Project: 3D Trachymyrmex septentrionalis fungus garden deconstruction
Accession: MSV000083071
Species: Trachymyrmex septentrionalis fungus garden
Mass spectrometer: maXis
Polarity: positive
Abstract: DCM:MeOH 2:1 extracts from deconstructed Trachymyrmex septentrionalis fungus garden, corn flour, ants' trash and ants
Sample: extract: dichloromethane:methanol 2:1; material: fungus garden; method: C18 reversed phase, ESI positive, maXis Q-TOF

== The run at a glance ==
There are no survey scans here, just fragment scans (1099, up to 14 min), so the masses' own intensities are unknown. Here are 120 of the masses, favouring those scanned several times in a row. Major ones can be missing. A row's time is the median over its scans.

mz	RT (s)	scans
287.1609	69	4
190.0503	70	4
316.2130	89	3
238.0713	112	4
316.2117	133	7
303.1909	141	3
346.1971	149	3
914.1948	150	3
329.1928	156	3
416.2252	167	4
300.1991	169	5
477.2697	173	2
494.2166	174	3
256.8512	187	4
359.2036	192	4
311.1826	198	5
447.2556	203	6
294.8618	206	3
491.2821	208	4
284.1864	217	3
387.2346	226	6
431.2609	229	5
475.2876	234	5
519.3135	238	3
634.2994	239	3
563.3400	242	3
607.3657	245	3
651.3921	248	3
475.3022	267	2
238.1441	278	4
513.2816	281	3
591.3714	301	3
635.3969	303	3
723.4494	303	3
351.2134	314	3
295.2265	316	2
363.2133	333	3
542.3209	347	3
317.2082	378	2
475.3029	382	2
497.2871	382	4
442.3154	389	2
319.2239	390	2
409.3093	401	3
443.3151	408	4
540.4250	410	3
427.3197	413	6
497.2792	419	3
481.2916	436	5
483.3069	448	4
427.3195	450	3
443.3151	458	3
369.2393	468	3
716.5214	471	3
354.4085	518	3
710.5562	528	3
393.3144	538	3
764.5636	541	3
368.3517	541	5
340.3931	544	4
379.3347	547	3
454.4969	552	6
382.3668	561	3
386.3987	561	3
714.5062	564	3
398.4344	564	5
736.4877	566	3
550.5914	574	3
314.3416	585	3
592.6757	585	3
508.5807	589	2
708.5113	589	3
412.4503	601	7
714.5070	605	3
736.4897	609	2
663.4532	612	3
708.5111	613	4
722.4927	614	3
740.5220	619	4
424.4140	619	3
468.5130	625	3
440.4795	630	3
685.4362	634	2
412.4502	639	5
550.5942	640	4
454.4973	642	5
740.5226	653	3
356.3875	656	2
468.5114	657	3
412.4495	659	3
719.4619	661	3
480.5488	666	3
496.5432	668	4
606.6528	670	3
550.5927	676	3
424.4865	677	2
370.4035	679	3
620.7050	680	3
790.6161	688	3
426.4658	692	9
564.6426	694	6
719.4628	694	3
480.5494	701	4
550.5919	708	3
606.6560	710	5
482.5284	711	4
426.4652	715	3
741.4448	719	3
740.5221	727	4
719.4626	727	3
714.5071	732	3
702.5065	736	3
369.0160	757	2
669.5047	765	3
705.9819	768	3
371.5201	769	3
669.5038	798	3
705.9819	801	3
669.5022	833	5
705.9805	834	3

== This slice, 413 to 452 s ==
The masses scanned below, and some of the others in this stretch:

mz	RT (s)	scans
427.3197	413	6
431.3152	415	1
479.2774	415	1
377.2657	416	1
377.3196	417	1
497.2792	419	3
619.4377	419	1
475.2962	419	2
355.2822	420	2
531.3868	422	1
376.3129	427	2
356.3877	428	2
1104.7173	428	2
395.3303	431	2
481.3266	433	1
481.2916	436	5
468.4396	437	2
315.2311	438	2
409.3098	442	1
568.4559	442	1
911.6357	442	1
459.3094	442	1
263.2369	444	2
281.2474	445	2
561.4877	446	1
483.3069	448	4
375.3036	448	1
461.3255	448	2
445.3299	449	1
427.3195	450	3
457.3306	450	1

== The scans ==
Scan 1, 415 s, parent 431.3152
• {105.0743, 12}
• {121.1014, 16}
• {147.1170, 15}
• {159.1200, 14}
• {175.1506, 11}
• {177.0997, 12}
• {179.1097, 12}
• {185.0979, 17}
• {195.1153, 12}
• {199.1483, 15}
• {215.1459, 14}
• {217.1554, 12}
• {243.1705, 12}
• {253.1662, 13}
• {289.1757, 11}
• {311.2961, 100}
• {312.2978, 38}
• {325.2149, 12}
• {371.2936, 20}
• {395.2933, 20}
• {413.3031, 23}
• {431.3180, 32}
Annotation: The ion is C27H43O4+.

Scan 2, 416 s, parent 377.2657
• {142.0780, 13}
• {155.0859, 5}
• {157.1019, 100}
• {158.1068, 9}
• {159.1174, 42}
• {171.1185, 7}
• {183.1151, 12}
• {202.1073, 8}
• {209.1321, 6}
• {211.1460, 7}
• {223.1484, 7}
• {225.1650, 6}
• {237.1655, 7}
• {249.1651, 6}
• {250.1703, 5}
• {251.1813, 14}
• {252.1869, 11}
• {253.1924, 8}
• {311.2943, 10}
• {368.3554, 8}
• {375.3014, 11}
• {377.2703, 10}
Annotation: Likely the lipid MG 18:2 (C21H38O4, [M+Na]+). This ion alone may not settle the call. (p = 0.89).
Peak formulas, by exact mass:
  377.2703 C21H38NaO4+ (precursor)
  171.1185 C13H15+
  159.1174 C12H15+
  157.1019 C12H13+
  155.0859 C12H11+
  142.0780 C11H10+•

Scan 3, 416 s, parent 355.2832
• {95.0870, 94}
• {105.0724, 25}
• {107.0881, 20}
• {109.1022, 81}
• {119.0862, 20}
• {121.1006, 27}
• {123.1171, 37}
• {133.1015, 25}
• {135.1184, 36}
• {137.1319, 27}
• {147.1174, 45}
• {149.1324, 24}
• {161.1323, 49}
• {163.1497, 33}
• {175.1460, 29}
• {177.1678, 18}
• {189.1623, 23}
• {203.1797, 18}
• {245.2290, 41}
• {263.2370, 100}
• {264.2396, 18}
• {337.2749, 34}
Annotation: Appears at about the same time as scan 2, and together they fit one molecule, C21H38O4, as [M+Na]+ there and [M+H]+ here. That would make the ion C21H39O4+.
Peak formulas, by exact mass:
  337.2749 C21H37O3+ (H2O lost)
  263.2370 C18H31O+ (C3H8O3 lost)
  163.1497 C12H19+ (C9H20O4 lost)
  161.1323 C12H17+
  149.1324 C11H17+
  147.1174 C11H15+
  137.1319 C10H17+
  135.1184 C10H15+
  133.1015 C10H13+
  123.1171 C9H15+
  121.1006 C9H13+
  119.0862 C9H11+
  109.1022 C8H13+

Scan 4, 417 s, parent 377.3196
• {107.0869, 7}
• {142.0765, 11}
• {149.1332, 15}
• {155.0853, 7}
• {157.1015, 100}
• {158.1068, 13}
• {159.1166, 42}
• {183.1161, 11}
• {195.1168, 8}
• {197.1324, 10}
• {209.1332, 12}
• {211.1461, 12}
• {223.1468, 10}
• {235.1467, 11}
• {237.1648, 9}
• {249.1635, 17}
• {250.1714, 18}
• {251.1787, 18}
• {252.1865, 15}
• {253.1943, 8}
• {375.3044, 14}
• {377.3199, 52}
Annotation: Ion formula probably C28H41+. (p = 0.65).
Peak formulas, by exact mass:
  377.3199 C28H41+ (precursor)
  253.1943 C19H25+ (C9H16 lost)
  252.1865 C19H24+•
  251.1787 C19H23+ (C9H18 lost)
  250.1714 C19H22+•
  249.1635 C19H21+ (C9H20 lost)
  237.1648 C18H21+ (C10H20 lost)
  209.1332 C16H17+ (C12H24 lost)
  197.1324 C15H17+ (C13H24 lost)
  195.1168 C15H15+ (C13H26 lost)
  159.1166 C12H15+
  157.1015 C12H13+
  155.0853 C12H11+
  149.1332 C11H17+
  107.0869 C8H11+

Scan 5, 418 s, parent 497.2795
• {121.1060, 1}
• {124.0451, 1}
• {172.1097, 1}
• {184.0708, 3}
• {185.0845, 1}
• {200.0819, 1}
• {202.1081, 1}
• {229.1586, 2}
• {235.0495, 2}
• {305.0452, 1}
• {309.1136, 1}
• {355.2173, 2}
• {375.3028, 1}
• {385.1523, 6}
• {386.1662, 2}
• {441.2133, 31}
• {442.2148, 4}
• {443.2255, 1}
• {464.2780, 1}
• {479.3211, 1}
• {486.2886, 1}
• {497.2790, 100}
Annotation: Ion formula probably C24H41N4O5S+. This scan alone may not settle the call.

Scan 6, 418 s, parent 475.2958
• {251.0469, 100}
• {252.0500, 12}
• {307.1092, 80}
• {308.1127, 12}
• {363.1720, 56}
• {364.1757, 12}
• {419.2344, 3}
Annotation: C28H44O4P+; most likely C28H43O4P as [M+H]+. No structure assigned. (p = 0.90).
Peak formulas, by exact mass:
  363.1720 C20H28O4P+ (C8H16 lost)
  307.1092 C16H20O4P+ (C12H24 lost)
  251.0469 C12H12O4P+

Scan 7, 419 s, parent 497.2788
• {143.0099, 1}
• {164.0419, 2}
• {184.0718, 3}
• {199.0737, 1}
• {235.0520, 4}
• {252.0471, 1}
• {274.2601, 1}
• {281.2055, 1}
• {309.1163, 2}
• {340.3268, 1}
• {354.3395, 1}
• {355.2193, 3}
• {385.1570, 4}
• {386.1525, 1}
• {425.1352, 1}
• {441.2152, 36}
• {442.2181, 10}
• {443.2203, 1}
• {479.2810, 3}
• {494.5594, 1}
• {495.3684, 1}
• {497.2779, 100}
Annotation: Elutes with scan 6, and the two masses fit one molecule, C28H43O4P, as [M+H]+ there and [M+Na]+ here. Going by this scan only: Tentatively Cc1c(C)c(S(=O)(=O)NC(N)=NCCCC(N)C(=O)OC(C)(C)C)c(C)c2c1OC(C)(C)CC2 (C24H40N4O5S, [M+H]+). This scan alone may not settle the call. (p = 0.53).
Peak formulas, by exact mass:
  497.2779 C24H41N4O5S+ (precursor)
  441.2152 C20H33N4O5S+ (C4H8 lost)
  385.1570 C16H25N4O5S+ (C8H16 lost)
  309.1163 C16H21O4S+ (C8H20N4O lost)
  184.0718 C7H10N3O3+
Ranked candidates for C24H40N4O5S [M+H]+:
  Cc1c(C)c(S(=O)(=O)NC(N)=NCCCC(N)C(=O)OC(C)(C)C)c(C)c2c1OC(C)(C)CC2 53%
  something else 47%

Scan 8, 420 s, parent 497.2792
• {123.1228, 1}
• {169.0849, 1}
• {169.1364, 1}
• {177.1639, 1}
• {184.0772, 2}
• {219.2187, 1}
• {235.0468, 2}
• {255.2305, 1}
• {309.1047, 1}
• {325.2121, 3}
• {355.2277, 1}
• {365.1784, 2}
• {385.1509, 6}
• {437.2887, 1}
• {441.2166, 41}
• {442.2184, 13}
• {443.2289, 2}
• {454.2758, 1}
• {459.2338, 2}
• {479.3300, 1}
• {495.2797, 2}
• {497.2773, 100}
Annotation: Appears at about the same time as scan 6, and together they fit one molecule, C28H43O4P, as [M+H]+ there and [M+Na]+ here. From this scan alone: Tentatively Cc1c(C)c(S(=O)(=O)NC(N)=NCCCC(N)C(=O)OC(C)(C)C)c(C)c2c1OC(C)(C)CC2 (C24H40N4O5S, [M+H]+). This scan alone may not settle the call. (p = 0.54).
Peak formulas, by exact mass:
  497.2773 C24H41N4O5S+ (precursor)
  441.2166 C20H33N4O5S+ (C4H8 lost)
  325.2121 C17H29N2O4+ (C7H12N2OS lost)
  235.0468 C9H7N4O4+
  184.0772 C12H10NO+
Ranked candidates for C24H40N4O5S [M+H]+:
  Cc1c(C)c(S(=O)(=O)NC(N)=NCCCC(N)C(=O)OC(C)(C)C)c(C)c2c1OC(C)(C)CC2 54%
  something else 46%

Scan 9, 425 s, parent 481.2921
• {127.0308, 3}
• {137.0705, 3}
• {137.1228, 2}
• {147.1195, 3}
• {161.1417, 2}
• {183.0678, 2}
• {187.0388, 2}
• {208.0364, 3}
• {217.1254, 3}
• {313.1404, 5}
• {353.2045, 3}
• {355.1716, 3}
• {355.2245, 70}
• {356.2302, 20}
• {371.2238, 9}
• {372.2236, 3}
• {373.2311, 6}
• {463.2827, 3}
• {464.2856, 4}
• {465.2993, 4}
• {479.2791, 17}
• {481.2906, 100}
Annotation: C28H42NaO5+; most likely C28H42O5 as [M+Na]+. No structure assigned. This scan alone may not settle the call. (p = 0.78).
Peak formulas, by exact mass:
  481.2906 C28H42NaO5+ (precursor)
  463.2827 C28H40NaO4+ (H2O lost)
  371.2238 C23H31O4+ (C5H11NaO lost)
  355.2245 C21H32NaO3+ (C7H10O2 lost)
  313.1404 C17H22NaO4+ (C11H20O lost)
Ranked candidates for C28H42O5 [M+Na]+:
  Chaxine B, CC(C)C(C)C=CC(C)C1CCC2C(=CC(=O)OC3(C)CCC(O)CC3=O)C(=O)CCC21C 30%
  CC(C)C(C)C=CC(C)C1CCC2C(=CC(=O)OC3CCC(C)(O)C(=O)C3)C(=O)CCC21C 3%
  something else 67%

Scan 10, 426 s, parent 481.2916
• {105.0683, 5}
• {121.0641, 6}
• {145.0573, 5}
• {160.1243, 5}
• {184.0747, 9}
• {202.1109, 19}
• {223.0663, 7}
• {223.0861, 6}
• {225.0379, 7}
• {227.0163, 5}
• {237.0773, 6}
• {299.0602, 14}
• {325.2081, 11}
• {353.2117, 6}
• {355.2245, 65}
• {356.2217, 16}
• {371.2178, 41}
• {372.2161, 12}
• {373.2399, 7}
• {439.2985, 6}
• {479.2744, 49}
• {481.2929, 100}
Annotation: Ion formula probably C28H42NaO5+. This scan alone may not settle the call.

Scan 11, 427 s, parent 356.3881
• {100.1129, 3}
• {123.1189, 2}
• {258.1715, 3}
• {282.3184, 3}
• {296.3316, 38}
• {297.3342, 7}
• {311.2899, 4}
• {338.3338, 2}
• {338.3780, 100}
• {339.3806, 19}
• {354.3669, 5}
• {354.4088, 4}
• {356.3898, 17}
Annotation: C23H50NO+; most likely C23H49NO as [M+H]+. No structure assigned. (p = 0.94).
Peak formulas, by exact mass:
  356.3898 C23H50NO+ (precursor)
  338.3780 C23H48N+ (H2O lost)
  296.3316 C20H42N+ (C3H8O lost)

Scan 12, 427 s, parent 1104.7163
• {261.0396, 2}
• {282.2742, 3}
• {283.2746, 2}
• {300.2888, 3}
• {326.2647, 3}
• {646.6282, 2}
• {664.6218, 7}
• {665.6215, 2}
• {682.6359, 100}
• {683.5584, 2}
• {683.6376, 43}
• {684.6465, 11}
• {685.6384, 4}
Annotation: Tentatively MIPC-D (C24), CCCCCCCCCCCCCCCCCCCCCC(O)C(O)C(=O)NC(COP(=O)(O)OC1C(O)C(O)C(O)C(O)C1OC1OC(CO)C(O)C(O)C1O)C(O)C(O)CCCCCCCCCCCCCC or a related isomer (C54H106NO19P, [M+H]+). (p = 0.52).
Peak formulas, by exact mass:
  685.6384 C42H85O6+
  684.6465 C42H87NO3P+
  682.6359 C42H84NO5+
Ranked candidates for C54H106NO19P [M+H]+:
  MIPC-D (C24), CCCCCCCCCCCCCCCCCCCCCC(O)C(O)C(=O)NC(COP(=O)(O)OC1C(O)C(O)C(O)C(O)C1OC1OC(CO)C(O)C(O)C1O)C(O)C(O)CCCCCCCCCCCCCC 17%
  something else 83%

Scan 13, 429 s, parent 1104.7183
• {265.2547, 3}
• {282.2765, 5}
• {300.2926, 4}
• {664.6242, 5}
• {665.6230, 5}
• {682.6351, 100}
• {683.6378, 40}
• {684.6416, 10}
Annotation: Tentatively MIPC-D (C24), CCCCCCCCCCCCCCCCCCCCCC(O)C(O)C(=O)NC(COP(=O)(O)OC1C(O)C(O)C(O)C(O)C1OC1OC(CO)C(O)C(O)C1O)C(O)C(O)CCCCCCCCCCCCCC or a related isomer (C54H106NO19P, [M+H]+). (p = 0.52).
Peak formulas, by exact mass:
  682.6351 C42H84NO5+
  664.6242 C42H82NO4+
Ranked candidates for C54H106NO19P [M+H]+:
  MIPC-D (C24), CCCCCCCCCCCCCCCCCCCCCC(O)C(O)C(=O)NC(COP(=O)(O)OC1C(O)C(O)C(O)C(O)C1OC1OC(CO)C(O)C(O)C1O)C(O)C(O)CCCCCCCCCCCCCC 17%
  something else 83%

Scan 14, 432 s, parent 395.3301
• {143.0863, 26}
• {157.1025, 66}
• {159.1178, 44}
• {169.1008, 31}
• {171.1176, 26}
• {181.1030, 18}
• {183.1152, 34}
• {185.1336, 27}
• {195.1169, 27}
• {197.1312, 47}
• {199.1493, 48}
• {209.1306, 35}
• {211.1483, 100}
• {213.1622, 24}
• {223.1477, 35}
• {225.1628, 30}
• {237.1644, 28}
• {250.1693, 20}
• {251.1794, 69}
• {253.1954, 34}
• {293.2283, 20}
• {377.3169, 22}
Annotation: The ion is C28H43O+. (p = 1.00). Class: Steroids and steroid derivatives.
Peak formulas, by exact mass:
  293.2283 C22H29+ (C6H14O lost)
  253.1954 C19H25+ (C9H18O lost)
  251.1794 C19H23+ (C9H20O lost)
  237.1644 C18H21+ (C10H22O lost)
  223.1477 C17H19+ (C11H24O lost)
  211.1483 C16H19+ (C12H24O lost)
  199.1493 C15H19+ (C13H24O lost)
  195.1169 C15H15+
  185.1336 C14H17+
  181.1030 C14H13+
  171.1176 C13H15+
  169.1008 C13H13+
  159.1178 C12H15+
  157.1025 C12H13+
  143.0863 C11H11+

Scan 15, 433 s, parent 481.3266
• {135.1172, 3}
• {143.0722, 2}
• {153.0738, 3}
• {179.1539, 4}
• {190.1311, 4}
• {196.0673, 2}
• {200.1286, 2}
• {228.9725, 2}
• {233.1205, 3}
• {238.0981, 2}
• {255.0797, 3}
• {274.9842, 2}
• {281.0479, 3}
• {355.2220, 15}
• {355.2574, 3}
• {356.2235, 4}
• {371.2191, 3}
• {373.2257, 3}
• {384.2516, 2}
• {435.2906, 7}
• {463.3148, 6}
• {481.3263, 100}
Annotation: Small ions: 135.1172 C10H15+.

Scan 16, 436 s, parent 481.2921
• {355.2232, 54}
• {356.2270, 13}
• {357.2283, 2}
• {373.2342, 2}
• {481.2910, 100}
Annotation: C28H42NaO5+; most likely C28H42O5 as [M+Na]+. No structure assigned. (p = 0.79).
Peak formulas, by exact mass:
  481.2910 C28H42NaO5+ (precursor)
  373.2342 C21H34NaO4+ (C7H8O lost)
  355.2232 C21H32NaO3+ (C7H10O2 lost)

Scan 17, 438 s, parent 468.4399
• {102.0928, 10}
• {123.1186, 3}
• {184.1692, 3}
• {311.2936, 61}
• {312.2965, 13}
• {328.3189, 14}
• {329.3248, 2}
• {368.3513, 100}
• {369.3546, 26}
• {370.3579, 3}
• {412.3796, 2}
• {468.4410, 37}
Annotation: Tentatively CCCCCCCCCCCCCCCCCC(=O)OCCN1C(C)(C)CC(O)CC1(C)C or a related isomer (C29H57NO3, [M+H]+). (p = 0.63). Class: Fatty Acyls.
Peak formulas, by exact mass:
  468.4410 C29H58NO3+ (precursor)
  368.3513 C23H46NO2+ (C6H12O lost)
  311.2936 C20H39O2+ (C9H19NO lost)
  102.0928 C5H12NO+

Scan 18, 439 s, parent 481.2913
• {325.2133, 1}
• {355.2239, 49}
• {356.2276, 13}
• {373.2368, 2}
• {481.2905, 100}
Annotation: C28H42NaO5+; most likely C28H42O5 as [M+Na]+. No structure assigned. This scan alone may not settle the call. (p = 0.74).
Peak formulas, by exact mass:
  481.2905 C28H42NaO5+ (precursor)
  355.2239 C21H32NaO3+ (C7H10O2 lost)
Ranked candidates for C28H42O5 [M+Na]+:
  Chaxine B, CC(C)C(C)C=CC(C)C1CCC2C(=CC(=O)OC3(C)CCC(O)CC3=O)C(=O)CCC21C 29%
  something else 71%

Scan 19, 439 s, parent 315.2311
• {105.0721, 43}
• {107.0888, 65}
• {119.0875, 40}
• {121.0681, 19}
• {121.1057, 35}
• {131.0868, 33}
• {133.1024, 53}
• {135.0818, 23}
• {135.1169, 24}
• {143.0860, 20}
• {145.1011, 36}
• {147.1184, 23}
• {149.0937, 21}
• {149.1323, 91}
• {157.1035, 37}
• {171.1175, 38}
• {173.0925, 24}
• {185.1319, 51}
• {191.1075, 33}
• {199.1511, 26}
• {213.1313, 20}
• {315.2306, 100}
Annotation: The ion is C21H31O2+.

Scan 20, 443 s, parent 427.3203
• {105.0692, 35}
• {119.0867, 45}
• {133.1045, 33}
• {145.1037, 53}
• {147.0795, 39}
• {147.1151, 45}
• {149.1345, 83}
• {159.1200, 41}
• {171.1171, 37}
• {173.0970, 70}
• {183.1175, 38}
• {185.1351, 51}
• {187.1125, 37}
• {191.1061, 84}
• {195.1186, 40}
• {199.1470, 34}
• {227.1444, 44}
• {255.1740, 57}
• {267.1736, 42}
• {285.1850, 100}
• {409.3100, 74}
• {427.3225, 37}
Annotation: Losses from the precursor: H2O to 409.3100. Small ions: 171.1171 C13H15+, 119.0867 C9H11+.

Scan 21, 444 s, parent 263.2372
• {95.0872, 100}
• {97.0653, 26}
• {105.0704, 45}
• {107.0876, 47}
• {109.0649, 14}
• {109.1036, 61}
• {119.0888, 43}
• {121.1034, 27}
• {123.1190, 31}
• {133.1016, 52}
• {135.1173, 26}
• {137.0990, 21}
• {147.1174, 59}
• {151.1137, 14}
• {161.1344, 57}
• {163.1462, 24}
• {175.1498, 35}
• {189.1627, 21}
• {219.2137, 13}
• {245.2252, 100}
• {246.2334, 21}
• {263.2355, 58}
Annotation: Small ions: 147.1174 C11H15+, 135.1173 C10H15+, 133.1016 C10H13+, 105.0704 C8H9+.

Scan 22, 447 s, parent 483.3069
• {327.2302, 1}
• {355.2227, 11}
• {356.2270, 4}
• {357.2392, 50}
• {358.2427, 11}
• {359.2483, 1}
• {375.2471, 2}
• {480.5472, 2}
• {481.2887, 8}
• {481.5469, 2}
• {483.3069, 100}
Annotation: C28H44NaO5+; most likely C28H44O5 as [M+Na]+. No structure assigned. This scan alone may not settle the call. (p = 0.81).
Peak formulas, by exact mass:
  483.3069 C28H44NaO5+ (precursor)
  357.2392 C21H34NaO3+ (C7H10O2 lost)

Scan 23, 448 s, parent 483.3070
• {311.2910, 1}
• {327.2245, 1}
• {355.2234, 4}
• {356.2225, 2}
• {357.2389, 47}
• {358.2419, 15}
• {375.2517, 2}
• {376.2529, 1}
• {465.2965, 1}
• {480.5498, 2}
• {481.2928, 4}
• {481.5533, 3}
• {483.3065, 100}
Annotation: Ion formula probably C28H44NaO5+. (p = 0.66).
Peak formulas, by exact mass:
  483.3065 C28H44NaO5+ (precursor)
  375.2517 C21H36NaO4+ (C7H8O lost)
  357.2389 C21H34NaO3+ (C7H10O2 lost)
  355.2234 C21H32NaO3+ (C7H12O2 lost)
Ranked candidates for C28H44O5 [M+Na]+:
  Chaxine D, CC(C)C(C)CCC(C)C1CCC2C(=CC(=O)OC3(C)CCC(O)CC3=O)C(=O)CCC21C 23%
  something else 77%

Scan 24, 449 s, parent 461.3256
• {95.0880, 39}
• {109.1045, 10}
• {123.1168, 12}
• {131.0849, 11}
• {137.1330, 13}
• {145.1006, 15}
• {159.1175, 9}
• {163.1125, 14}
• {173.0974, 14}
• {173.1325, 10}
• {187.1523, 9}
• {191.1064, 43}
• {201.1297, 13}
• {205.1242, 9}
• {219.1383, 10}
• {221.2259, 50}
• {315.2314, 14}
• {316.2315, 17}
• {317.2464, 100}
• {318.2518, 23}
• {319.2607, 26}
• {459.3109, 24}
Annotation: Comes out with scan 22, and the two masses fit one molecule, C28H44O5, as [M+Na]+ there and [M+H]+ here. That would make the ion C28H45O5+.

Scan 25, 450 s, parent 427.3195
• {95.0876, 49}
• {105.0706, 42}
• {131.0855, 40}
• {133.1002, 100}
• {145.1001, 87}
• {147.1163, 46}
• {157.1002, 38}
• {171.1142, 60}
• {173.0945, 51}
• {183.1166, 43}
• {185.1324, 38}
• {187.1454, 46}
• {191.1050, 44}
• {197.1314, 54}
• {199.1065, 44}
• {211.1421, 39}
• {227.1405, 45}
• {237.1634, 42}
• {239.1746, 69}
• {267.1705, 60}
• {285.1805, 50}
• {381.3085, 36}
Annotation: Ion formula probably C28H43O3+. This scan alone may not settle the call. Much of the strong signal is not assigned to this ion.

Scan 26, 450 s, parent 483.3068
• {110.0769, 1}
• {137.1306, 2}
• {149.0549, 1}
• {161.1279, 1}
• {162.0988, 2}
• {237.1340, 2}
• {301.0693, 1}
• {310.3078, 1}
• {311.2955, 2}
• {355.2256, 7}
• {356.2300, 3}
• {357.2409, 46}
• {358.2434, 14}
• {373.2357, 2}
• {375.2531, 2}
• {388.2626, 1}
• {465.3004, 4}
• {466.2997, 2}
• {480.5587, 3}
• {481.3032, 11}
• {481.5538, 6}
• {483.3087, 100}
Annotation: C28H44NaO5+; most likely C28H44O5 as [M+Na]+. No structure assigned. This scan alone may not settle the call. (p = 0.76).
Peak formulas, by exact mass:
  483.3087 C28H44NaO5+ (precursor)
  465.3004 C28H42NaO4+ (H2O lost)
  357.2409 C21H34NaO3+ (C7H10O2 lost)

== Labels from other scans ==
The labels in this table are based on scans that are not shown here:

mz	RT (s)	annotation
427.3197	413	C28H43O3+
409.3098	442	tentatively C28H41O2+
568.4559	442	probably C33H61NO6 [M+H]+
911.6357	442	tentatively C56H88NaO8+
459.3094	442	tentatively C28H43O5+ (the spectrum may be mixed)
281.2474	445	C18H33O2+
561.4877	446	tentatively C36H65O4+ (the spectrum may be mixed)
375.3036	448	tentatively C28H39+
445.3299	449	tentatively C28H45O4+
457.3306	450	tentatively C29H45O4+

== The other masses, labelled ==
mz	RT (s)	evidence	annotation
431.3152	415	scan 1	probably C27H43O4+
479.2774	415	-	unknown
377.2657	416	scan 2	likely MG 18:2, C21H38O4 [M+Na]+
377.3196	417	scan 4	tentatively C28H41+
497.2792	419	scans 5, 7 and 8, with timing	tentatively Cc1c(C)c(S(=O)(=O)NC(N)=NCCCC(N)C(=O)OC(C)(C)C)c(C)c2c1OC(C)(C)CC2, C24H40N4O5S [M+H]+, though it may just be [M+Na]+ of the molecule that gives 475.2962 (C28H43O4P)
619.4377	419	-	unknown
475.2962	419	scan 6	probably C28H43O4P [M+H]+
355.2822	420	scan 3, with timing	probably [M+H]+ of the molecule that gives 377.2657 (likely MG 18:2)
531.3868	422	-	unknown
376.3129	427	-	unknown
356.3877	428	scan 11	probably C23H49NO [M+H]+
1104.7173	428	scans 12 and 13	tentatively MIPC-D (C24) or an isomer, C54H106NO19P [M+H]+
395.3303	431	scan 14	C28H43O+
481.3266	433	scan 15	unknown
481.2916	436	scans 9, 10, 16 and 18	probably C28H42O5 [M+Na]+
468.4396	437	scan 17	tentatively CCCCCCCCCCCCCCCCCC(=O)OCCN1C(C)(C)CC(O)CC1(C)C or an isomer, C29H57NO3 [M+H]+, usually a lab contaminant
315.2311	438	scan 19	probably C21H31O2+
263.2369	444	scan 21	unknown
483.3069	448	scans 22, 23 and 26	probably C28H44O5 [M+Na]+
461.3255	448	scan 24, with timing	probably [M+H]+ of the molecule that gives 483.3069 (C28H44O5)
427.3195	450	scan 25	tentatively C28H43O3+ (the spectrum may be mixed)

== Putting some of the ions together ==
- At 416 s, 2 masses probably come from one molecule, likely MG 18:2 (C21H38O4): 377.2657 [M+Na]+ and 355.2822 [M+H]+.
- At 448 s, 2 masses probably come from one molecule, C28H44O5: 483.3069 [M+Na]+ and 461.3255 [M+H]+.